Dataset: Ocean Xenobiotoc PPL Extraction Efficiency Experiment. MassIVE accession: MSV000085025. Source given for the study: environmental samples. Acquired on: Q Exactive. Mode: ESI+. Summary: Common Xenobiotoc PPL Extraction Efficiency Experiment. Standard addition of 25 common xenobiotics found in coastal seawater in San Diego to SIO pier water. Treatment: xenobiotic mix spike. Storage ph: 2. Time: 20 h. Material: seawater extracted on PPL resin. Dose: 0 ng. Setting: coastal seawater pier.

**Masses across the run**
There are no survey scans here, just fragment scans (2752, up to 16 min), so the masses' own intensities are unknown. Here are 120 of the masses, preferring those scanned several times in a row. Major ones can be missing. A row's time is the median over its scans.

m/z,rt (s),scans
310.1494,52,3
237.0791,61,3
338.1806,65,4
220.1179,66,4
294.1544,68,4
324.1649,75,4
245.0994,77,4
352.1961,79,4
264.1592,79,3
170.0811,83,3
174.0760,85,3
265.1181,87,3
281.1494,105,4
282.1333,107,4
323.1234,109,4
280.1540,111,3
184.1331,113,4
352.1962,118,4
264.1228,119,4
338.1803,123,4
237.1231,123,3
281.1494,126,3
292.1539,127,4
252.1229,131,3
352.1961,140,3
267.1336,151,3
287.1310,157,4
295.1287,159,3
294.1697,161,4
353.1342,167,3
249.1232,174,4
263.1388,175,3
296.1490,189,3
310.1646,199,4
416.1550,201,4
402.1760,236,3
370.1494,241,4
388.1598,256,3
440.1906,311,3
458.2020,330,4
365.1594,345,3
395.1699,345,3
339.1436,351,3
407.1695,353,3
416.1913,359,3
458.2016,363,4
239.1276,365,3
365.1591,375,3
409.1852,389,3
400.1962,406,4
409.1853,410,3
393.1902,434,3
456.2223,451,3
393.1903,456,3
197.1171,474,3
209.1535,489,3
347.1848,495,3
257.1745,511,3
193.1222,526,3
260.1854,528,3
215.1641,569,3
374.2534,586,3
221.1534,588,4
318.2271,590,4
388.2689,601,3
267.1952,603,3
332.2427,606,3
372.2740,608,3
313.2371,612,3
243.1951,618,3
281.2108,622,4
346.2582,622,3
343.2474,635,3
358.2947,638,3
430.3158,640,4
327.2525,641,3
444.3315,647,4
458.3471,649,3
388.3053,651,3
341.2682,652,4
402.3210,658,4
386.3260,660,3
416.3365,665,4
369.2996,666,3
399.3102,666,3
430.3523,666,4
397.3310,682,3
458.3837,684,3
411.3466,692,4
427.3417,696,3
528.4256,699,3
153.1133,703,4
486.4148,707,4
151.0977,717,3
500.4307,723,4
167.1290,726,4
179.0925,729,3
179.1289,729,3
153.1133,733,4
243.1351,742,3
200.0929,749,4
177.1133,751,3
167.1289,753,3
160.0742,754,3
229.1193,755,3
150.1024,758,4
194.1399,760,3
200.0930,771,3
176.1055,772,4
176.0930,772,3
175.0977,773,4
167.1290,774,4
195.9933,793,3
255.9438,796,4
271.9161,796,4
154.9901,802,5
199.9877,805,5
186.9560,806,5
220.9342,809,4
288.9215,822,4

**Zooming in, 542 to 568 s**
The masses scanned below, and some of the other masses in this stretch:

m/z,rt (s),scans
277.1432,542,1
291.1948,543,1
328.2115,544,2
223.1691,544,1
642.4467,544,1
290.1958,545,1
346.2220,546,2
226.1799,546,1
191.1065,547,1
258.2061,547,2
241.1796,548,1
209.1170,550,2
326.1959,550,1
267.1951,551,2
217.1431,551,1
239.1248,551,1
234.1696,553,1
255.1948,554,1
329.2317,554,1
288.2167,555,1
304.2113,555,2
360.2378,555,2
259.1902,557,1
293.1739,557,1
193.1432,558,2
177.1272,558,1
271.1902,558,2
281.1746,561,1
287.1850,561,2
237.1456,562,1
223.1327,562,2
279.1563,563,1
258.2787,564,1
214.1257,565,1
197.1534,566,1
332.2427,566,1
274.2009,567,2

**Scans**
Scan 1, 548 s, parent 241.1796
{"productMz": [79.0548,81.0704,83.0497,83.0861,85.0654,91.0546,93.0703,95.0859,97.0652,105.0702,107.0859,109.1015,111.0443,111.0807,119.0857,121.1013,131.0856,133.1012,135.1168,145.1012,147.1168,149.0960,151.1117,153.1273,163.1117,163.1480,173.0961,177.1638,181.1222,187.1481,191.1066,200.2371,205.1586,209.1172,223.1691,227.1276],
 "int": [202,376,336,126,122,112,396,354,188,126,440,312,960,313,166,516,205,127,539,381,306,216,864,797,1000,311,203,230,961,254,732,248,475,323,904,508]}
Composition C14H25O3+; not identified further. A better scan would help confirm this. Confidence 0.97.
Assigned peaks:
- 79.0548: C6H7+
- 81.0704: C6H9+
- 83.0497: C5H7O+
- 83.0861: C6H11+
- 85.0654: C5H9O+
- 91.0546: C7H7+
- 93.0703: C7H9+
- 95.0859: C7H11+
- 97.0652: C6H9O+
- 105.0702: C8H9+
- 107.0859: C8H11+
- 109.1015: C8H13+
- 111.0443: C6H7O2+
- 111.0807: C7H11O+
- 119.0857: C9H11+
- 121.1013: C9H13+
- 131.0856: C10H11+
- 135.1168: C10H15+
- 145.1012: C11H13+
- 147.1168: C11H15+
- 151.1117: C10H15O+ loss of C4H10O2
- 153.1273: C10H17O+ loss of C4H8O2
- 163.1117: C11H15O+
- 163.1480: C12H19+ loss of C2H6O3
- 177.1638: C13H21+ loss of CH2O2 + H2O
- 181.1222: C11H17O2+ loss of C3H8O
- 187.1481: C14H19+ loss of 3 H2O
- 205.1586: C14H21O+ loss of 2 H2O
- 223.1691: C14H23O2+ loss of H2O

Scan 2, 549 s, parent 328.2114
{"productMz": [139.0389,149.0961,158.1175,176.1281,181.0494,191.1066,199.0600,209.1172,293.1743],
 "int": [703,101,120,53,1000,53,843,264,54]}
Likely formula C17H26O5 ([M+NH4]+, ion C17H30NO5+). Confidence 0.86.
Assigned peaks:
- 139.0389: C7H7O3+
- 149.0961: C10H13O+
- 158.1175: C8H16NO2+
- 176.1281: C8H18NO3+
- 199.0600: C9H11O5+
- 209.1172: C12H17O3+

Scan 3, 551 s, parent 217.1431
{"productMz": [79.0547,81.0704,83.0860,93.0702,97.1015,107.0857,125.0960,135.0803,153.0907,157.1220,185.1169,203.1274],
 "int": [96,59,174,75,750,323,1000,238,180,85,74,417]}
[M+H]+ of C11H20O4, probably Dimethyl azelate, COC(=O)CCCCCCCC(=O)OC. Confidence 0.71. Likely class: Fatty Acyls.
Structure candidates for C11H20O4 [M+H]+, most likely first:
- Dimethyl azelate, COC(=O)CCCCCCCC(=O)OC 71%
- 10-Methoxy-10-oxodecanoic acid, COC(=O)CCCCCCCCC(=O)O 4%
- not listed 25%
Assigned peaks:
- 79.0547: C6H7+
- 81.0704: C6H9+
- 83.0860: C6H11+
- 93.0702: C7H9+
- 97.1015: C7H13+
- 107.0857: C8H11+
- 125.0960: C8H13O+ loss of C3H8O3
- 135.0803: C9H11O+
- 153.0907: C9H13O2+
- 157.1220: C9H17O2+ from *CCCCCCCC(=O)OC
- 185.1169: C10H17O3+ loss of CH4O
- 203.1274: C10H19O4+ loss of CH2

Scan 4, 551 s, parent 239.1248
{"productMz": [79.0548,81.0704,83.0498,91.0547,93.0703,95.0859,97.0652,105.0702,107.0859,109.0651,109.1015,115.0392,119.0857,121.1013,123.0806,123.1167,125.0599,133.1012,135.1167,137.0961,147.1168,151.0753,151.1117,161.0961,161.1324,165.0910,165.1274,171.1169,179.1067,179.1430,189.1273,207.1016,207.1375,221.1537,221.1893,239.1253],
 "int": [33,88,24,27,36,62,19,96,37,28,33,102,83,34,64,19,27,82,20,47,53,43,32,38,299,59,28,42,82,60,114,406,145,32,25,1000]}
Appears at about the same time as scan 3, and the two masses fit one molecule, C11H20O4, as [M+H]+ there and [M+Na]+ here. The ion is then C11H20NaO4+.

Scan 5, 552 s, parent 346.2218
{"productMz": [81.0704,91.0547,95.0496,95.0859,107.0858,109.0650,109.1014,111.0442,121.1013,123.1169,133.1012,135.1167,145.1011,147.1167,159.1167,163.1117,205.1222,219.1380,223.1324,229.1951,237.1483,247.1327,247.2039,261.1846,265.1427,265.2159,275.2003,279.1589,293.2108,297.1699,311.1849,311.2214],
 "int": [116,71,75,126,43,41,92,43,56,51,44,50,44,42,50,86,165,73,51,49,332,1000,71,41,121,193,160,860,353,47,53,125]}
Likely formula C17H28O6 ([M+NH4]+, ion C17H32NO6+). Confidence 0.78.
Assigned peaks:
- 81.0704: C6H9+
- 91.0547: C7H7+
- 95.0496: C6H7O+
- 95.0859: C7H11+
- 107.0858: C8H11+
- 109.0650: C7H9O+
- 109.1014: C8H13+
- 111.0442: C6H7O2+
- 121.1013: C9H13+
- 123.1169: C9H15+
- 135.1167: C10H15+
- 145.1011: C11H13+
- 147.1167: C11H15+
- 159.1167: C12H15+
- 163.1117: C11H15O+
- 219.1380: C14H19O2+
- 237.1483: C14H21O3+
- 247.1327: C15H19O3+
- 279.1589: C16H23O4+
- 297.1699: C16H25O5+

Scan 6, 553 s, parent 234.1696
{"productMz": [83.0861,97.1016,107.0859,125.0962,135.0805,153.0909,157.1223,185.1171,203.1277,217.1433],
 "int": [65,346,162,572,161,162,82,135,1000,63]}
Comes out with scan 3, and the two masses fit one molecule, C11H20O4, as [M+H]+ there and [M+NH4]+ here. [M+NH4]+ of C11H20O4; best candidate, uncertain: Dimethyl azelate, COC(=O)CCCCCCCC(=O)OC. Confidence 0.52. Likely class: Fatty Acyls.
Structure candidates for C11H20O4 [M+NH4]+, most likely first:
- Dimethyl azelate, COC(=O)CCCCCCCC(=O)OC 52%
- 10-Methoxy-10-oxodecanoic acid, COC(=O)CCCCCCCCC(=O)O 6%
- not listed 42%
Assigned peaks:
- 83.0861: C6H11+
- 97.1016: C7H13+
- 107.0859: C8H11+
- 125.0962: C8H13O+
- 135.0805: C9H11O+
- 153.0909: C9H13O2+
- 157.1223: C9H17O2+ loss of C2H7NO2
- 185.1171: C10H17O3+
- 203.1277: C10H19O4+ loss of CH5N
- 217.1433: C11H21O4+ loss of NH3

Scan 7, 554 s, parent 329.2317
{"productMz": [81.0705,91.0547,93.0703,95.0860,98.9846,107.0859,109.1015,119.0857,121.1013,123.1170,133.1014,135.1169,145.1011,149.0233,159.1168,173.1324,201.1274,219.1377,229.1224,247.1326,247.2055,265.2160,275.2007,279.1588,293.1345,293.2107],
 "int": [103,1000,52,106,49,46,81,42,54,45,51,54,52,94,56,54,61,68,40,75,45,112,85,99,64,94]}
Tentative composition C18H33O5+. Confidence 0.81.
Assigned peaks:
- 81.0705: C6H9+
- 91.0547: C7H7+
- 93.0703: C7H9+
- 95.0860: C7H11+
- 107.0859: C8H11+
- 109.1015: C8H13+
- 119.0857: C9H11+
- 121.1013: C9H13+
- 123.1170: C9H15+
- 135.1169: C10H15+
- 145.1011: C11H13+
- 159.1168: C12H15+
- 173.1324: C13H17+
- 247.2055: C17H27O+
- 265.2160: C17H29O2+ loss of CH2O2 + H2O
- 275.2007: C18H27O2+ loss of 3 H2O

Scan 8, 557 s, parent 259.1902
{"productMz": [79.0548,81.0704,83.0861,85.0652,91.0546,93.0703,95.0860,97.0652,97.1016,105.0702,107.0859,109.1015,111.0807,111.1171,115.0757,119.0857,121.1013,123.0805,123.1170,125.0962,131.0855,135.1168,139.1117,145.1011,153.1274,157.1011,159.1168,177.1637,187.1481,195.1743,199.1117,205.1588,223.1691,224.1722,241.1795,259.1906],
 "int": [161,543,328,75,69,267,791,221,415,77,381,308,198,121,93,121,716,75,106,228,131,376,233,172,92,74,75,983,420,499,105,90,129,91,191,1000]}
[M+H]+ of C14H26O4; probably Tetradecanedioic acid, O=C(O)CCCCCCCCCCCCC(=O)O or a near isomer. Confidence 0.70. Likely class: Fatty Acyls.
Assigned peaks:
- 79.0548: C6H7+
- 81.0704: C6H9+
- 83.0861: C6H11+
- 85.0652: C5H9O+
- 91.0546: C7H7+
- 93.0703: C7H9+
- 95.0860: C7H11+
- 97.0652: C6H9O+
- 97.1016: C7H13+
- 105.0702: C8H9+
- 107.0859: C8H11+
- 109.1015: C8H13+
- 111.0807: C7H11O+
- 111.1171: C8H15+
- 115.0757: C6H11O2+
- 119.0857: C9H11+
- 121.1013: C9H13+
- 123.0805: C8H11O+
- 123.1170: C9H15+
- 125.0962: C8H13O+
- 131.0855: C10H11+
- 135.1168: C10H15+
- 139.1117: C9H15O+
- 145.1011: C11H13+
- 153.1274: C10H17O+
- 157.1011: C12H13+
- 159.1168: C12H15+
- 177.1637: C13H21+
- 187.1481: C14H19+
- 195.1743: C13H23O+ loss of CH2O2 + H2O
- 205.1588: C14H21O+ loss of 3 H2O
- 223.1691: C14H23O2+ loss of 2 H2O
- 241.1795: C14H25O3+ loss of H2O
- 259.1906: C14H27O4+ (precursor)

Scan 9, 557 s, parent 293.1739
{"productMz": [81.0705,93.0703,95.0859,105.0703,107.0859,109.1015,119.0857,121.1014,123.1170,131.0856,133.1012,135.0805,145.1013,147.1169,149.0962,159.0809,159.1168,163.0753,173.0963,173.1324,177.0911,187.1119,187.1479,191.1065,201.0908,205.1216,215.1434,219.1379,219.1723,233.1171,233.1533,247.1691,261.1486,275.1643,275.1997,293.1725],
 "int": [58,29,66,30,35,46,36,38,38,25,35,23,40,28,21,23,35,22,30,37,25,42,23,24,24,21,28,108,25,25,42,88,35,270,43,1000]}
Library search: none. Ranked ion formulas (unconfirmed): C12H26ClN4O2+, score 0.10. Mass differences fit H2O to 275.1643, CH4O to 261.1486, CH2O2 to 247.1691, C2H4O2 to 233.1533. Small ions: 159.1168 C12H15+, 149.0962 C10H13O+, 147.1169 C11H15+, 145.1013 C11H13+, 135.0805 C9H11O+, 131.0856 C10H11+, 123.1170 C9H15+, 121.1014 C9H13+, 119.0857 C9H11+, 109.1015 C8H13+, 107.0859 C8H11+, 105.0703 C8H9+, 95.0859 C7H11+, 93.0703 C7H9+, 81.0705 C6H9+.

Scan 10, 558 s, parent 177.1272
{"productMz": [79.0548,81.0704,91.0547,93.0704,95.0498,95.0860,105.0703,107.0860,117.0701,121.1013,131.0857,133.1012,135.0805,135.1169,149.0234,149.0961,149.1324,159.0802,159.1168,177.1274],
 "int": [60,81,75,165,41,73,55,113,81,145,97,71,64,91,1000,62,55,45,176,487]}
Composition C12H17O+; not identified further.

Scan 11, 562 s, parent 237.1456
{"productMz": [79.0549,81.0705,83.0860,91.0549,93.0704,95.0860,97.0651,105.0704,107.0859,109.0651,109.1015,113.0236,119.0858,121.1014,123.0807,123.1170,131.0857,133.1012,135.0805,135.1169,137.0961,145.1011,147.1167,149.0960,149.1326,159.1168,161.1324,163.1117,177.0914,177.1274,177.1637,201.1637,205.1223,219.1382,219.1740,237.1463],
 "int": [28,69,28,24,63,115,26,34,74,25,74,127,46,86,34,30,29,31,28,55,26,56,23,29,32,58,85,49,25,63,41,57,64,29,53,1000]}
Tentative composition C12H22NaO3+. Confidence 0.79.
Assigned peaks:
- 79.0549: C6H7+
- 81.0705: C6H9+
- 83.0860: C6H11+
- 91.0549: C7H7+
- 93.0704: C7H9+
- 95.0860: C7H11+
- 97.0651: C6H9O+
- 105.0704: C8H9+
- 107.0859: C8H11+
- 109.0651: C7H9O+
- 109.1015: C8H13+
- 119.0858: C9H11+
- 121.1014: C9H13+
- 123.0807: C8H11O+
- 123.1170: C9H15+
- 131.0857: C10H11+
- 135.0805: C9H11O+
- 135.1169: C10H15+
- 137.0961: C9H13O+
- 145.1011: C11H13+
- 147.1167: C11H15+
- 149.0960: C10H13O+
- 149.1326: C11H17+
- 159.1168: C12H15+
- 161.1324: C12H17+
- 163.1117: C11H15O+
- 177.1274: C12H17O+
- 237.1463: C12H22NaO3+ (precursor)

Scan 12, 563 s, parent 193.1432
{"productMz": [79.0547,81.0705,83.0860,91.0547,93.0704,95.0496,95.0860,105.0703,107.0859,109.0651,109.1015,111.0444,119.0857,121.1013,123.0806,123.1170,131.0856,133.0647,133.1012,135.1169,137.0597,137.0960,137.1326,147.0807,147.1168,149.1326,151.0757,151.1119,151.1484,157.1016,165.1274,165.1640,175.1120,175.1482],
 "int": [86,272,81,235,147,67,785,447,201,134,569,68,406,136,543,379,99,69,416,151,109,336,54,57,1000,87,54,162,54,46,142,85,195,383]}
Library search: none. Formula: undetermined.

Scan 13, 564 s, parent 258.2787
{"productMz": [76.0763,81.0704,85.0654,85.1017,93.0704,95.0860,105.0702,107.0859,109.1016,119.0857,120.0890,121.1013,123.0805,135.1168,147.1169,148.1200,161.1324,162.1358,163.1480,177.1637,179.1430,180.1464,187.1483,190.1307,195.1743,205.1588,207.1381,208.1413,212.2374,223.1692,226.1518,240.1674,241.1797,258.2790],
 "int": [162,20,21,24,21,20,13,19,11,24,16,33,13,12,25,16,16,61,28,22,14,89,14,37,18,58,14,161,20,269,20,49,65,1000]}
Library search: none. Formula: undetermined. Small ions: 85.1017 C6H13+, 76.0763 C3H10NO+.

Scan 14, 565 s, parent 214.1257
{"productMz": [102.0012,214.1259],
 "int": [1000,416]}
[M+H]+ of C11H19NOS, probably Octhilinone, CCCCCCCCn1sccc1=O. A better scan would help confirm this. Confidence 0.88.
Structure candidates for C11H19NOS [M+H]+, most likely first:
- Octhilinone, CCCCCCCCn1sccc1=O 88%
- not listed 12%
Assigned peaks:
- 102.0012: C3H4NOS+
- 214.1259: C11H20NOS+ (precursor)

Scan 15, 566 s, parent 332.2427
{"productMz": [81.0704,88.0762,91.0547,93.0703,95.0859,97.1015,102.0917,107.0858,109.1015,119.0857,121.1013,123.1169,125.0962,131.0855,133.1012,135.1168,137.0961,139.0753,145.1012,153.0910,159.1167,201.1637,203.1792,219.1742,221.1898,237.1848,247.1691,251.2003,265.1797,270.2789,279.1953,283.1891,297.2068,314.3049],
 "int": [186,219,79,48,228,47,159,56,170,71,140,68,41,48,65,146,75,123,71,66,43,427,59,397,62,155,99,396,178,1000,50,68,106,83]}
Composition C17H34NO5+; not identified further. A better scan would help confirm this. Confidence 0.98.
Assigned peaks:
- 81.0704: C6H9+
- 91.0547: C7H7+
- 93.0703: C7H9+
- 95.0859: C7H11+
- 97.1015: C7H13+
- 107.0858: C8H11+
- 109.1015: C8H13+
- 119.0857: C9H11+
- 121.1013: C9H13+
- 123.1169: C9H15+
- 125.0962: C8H13O+
- 131.0855: C10H11+
- 135.1168: C10H15+
- 137.0961: C9H13O+
- 139.0753: C8H11O2+
- 145.1012: C11H13+
- 153.0910: C9H13O2+
- 159.1167: C12H15+
- 201.1637: C15H21+
- 203.1792: C15H23+
- 219.1742: C15H23O+
- 221.1898: C15H25O+
- 237.1848: C15H25O2+
- 247.1691: C16H23O2+
- 251.2003: C16H27O2+
- 265.1797: C16H25O3+
- 279.1953: C17H27O3+ loss of 2 H2O + NH3
- 297.2068: C17H29O4+ loss of H2O + NH3

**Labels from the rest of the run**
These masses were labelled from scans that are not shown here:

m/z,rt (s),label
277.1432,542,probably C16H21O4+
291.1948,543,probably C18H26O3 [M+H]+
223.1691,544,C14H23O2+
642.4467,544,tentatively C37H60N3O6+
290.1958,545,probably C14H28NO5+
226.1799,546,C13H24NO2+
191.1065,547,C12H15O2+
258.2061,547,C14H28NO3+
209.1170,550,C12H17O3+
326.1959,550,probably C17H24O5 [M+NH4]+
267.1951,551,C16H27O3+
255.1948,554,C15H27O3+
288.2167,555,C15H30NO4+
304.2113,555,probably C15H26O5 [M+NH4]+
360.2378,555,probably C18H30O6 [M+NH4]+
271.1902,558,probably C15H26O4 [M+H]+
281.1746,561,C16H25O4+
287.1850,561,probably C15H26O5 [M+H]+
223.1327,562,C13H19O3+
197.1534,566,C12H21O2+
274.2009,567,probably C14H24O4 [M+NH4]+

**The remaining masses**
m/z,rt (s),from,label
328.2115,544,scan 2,probably C17H26O5 [M+NH4]+
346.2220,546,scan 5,probably C17H28O6 [M+NH4]+
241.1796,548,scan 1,probably C14H25O3+
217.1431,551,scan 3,"likely Dimethyl azelate, C11H20O4 [M+H]+"
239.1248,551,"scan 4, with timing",probably [M+Na]+ of the molecule that gives 217.1431 (likely Dimethyl azelate)
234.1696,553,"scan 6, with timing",probably [M+NH4]+ of the molecule that gives 217.1431 (likely Dimethyl azelate)
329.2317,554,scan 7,tentatively C18H33O5+
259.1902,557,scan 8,"likely Tetradecanedioic acid or an isomer, C14H26O4 [M+H]+"
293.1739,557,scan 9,unknown
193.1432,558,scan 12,unknown
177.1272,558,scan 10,probably C12H17O+
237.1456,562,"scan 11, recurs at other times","tentatively C12H22NaO3+ (perhaps background, or a peak's tail)"
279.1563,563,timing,probably [M+Na]+ of the molecule that gives 274.2009 (C14H24O4)
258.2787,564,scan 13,unknown
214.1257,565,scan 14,"likely Octhilinone, C11H19NOS [M+H]+, usually a lab contaminant"
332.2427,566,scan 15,probably C17H34NO5+

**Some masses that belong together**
- At 551 s, 3 masses probably come from one molecule, likely Dimethyl azelate (C11H20O4): 217.1431 [M+H]+, 239.1248 [M+Na]+ and 234.1696 [M+NH4]+.
- At 567 s, 2 masses probably come from one molecule, C14H24O4: 274.2009 [M+NH4]+ and 279.1563 [M+Na]+.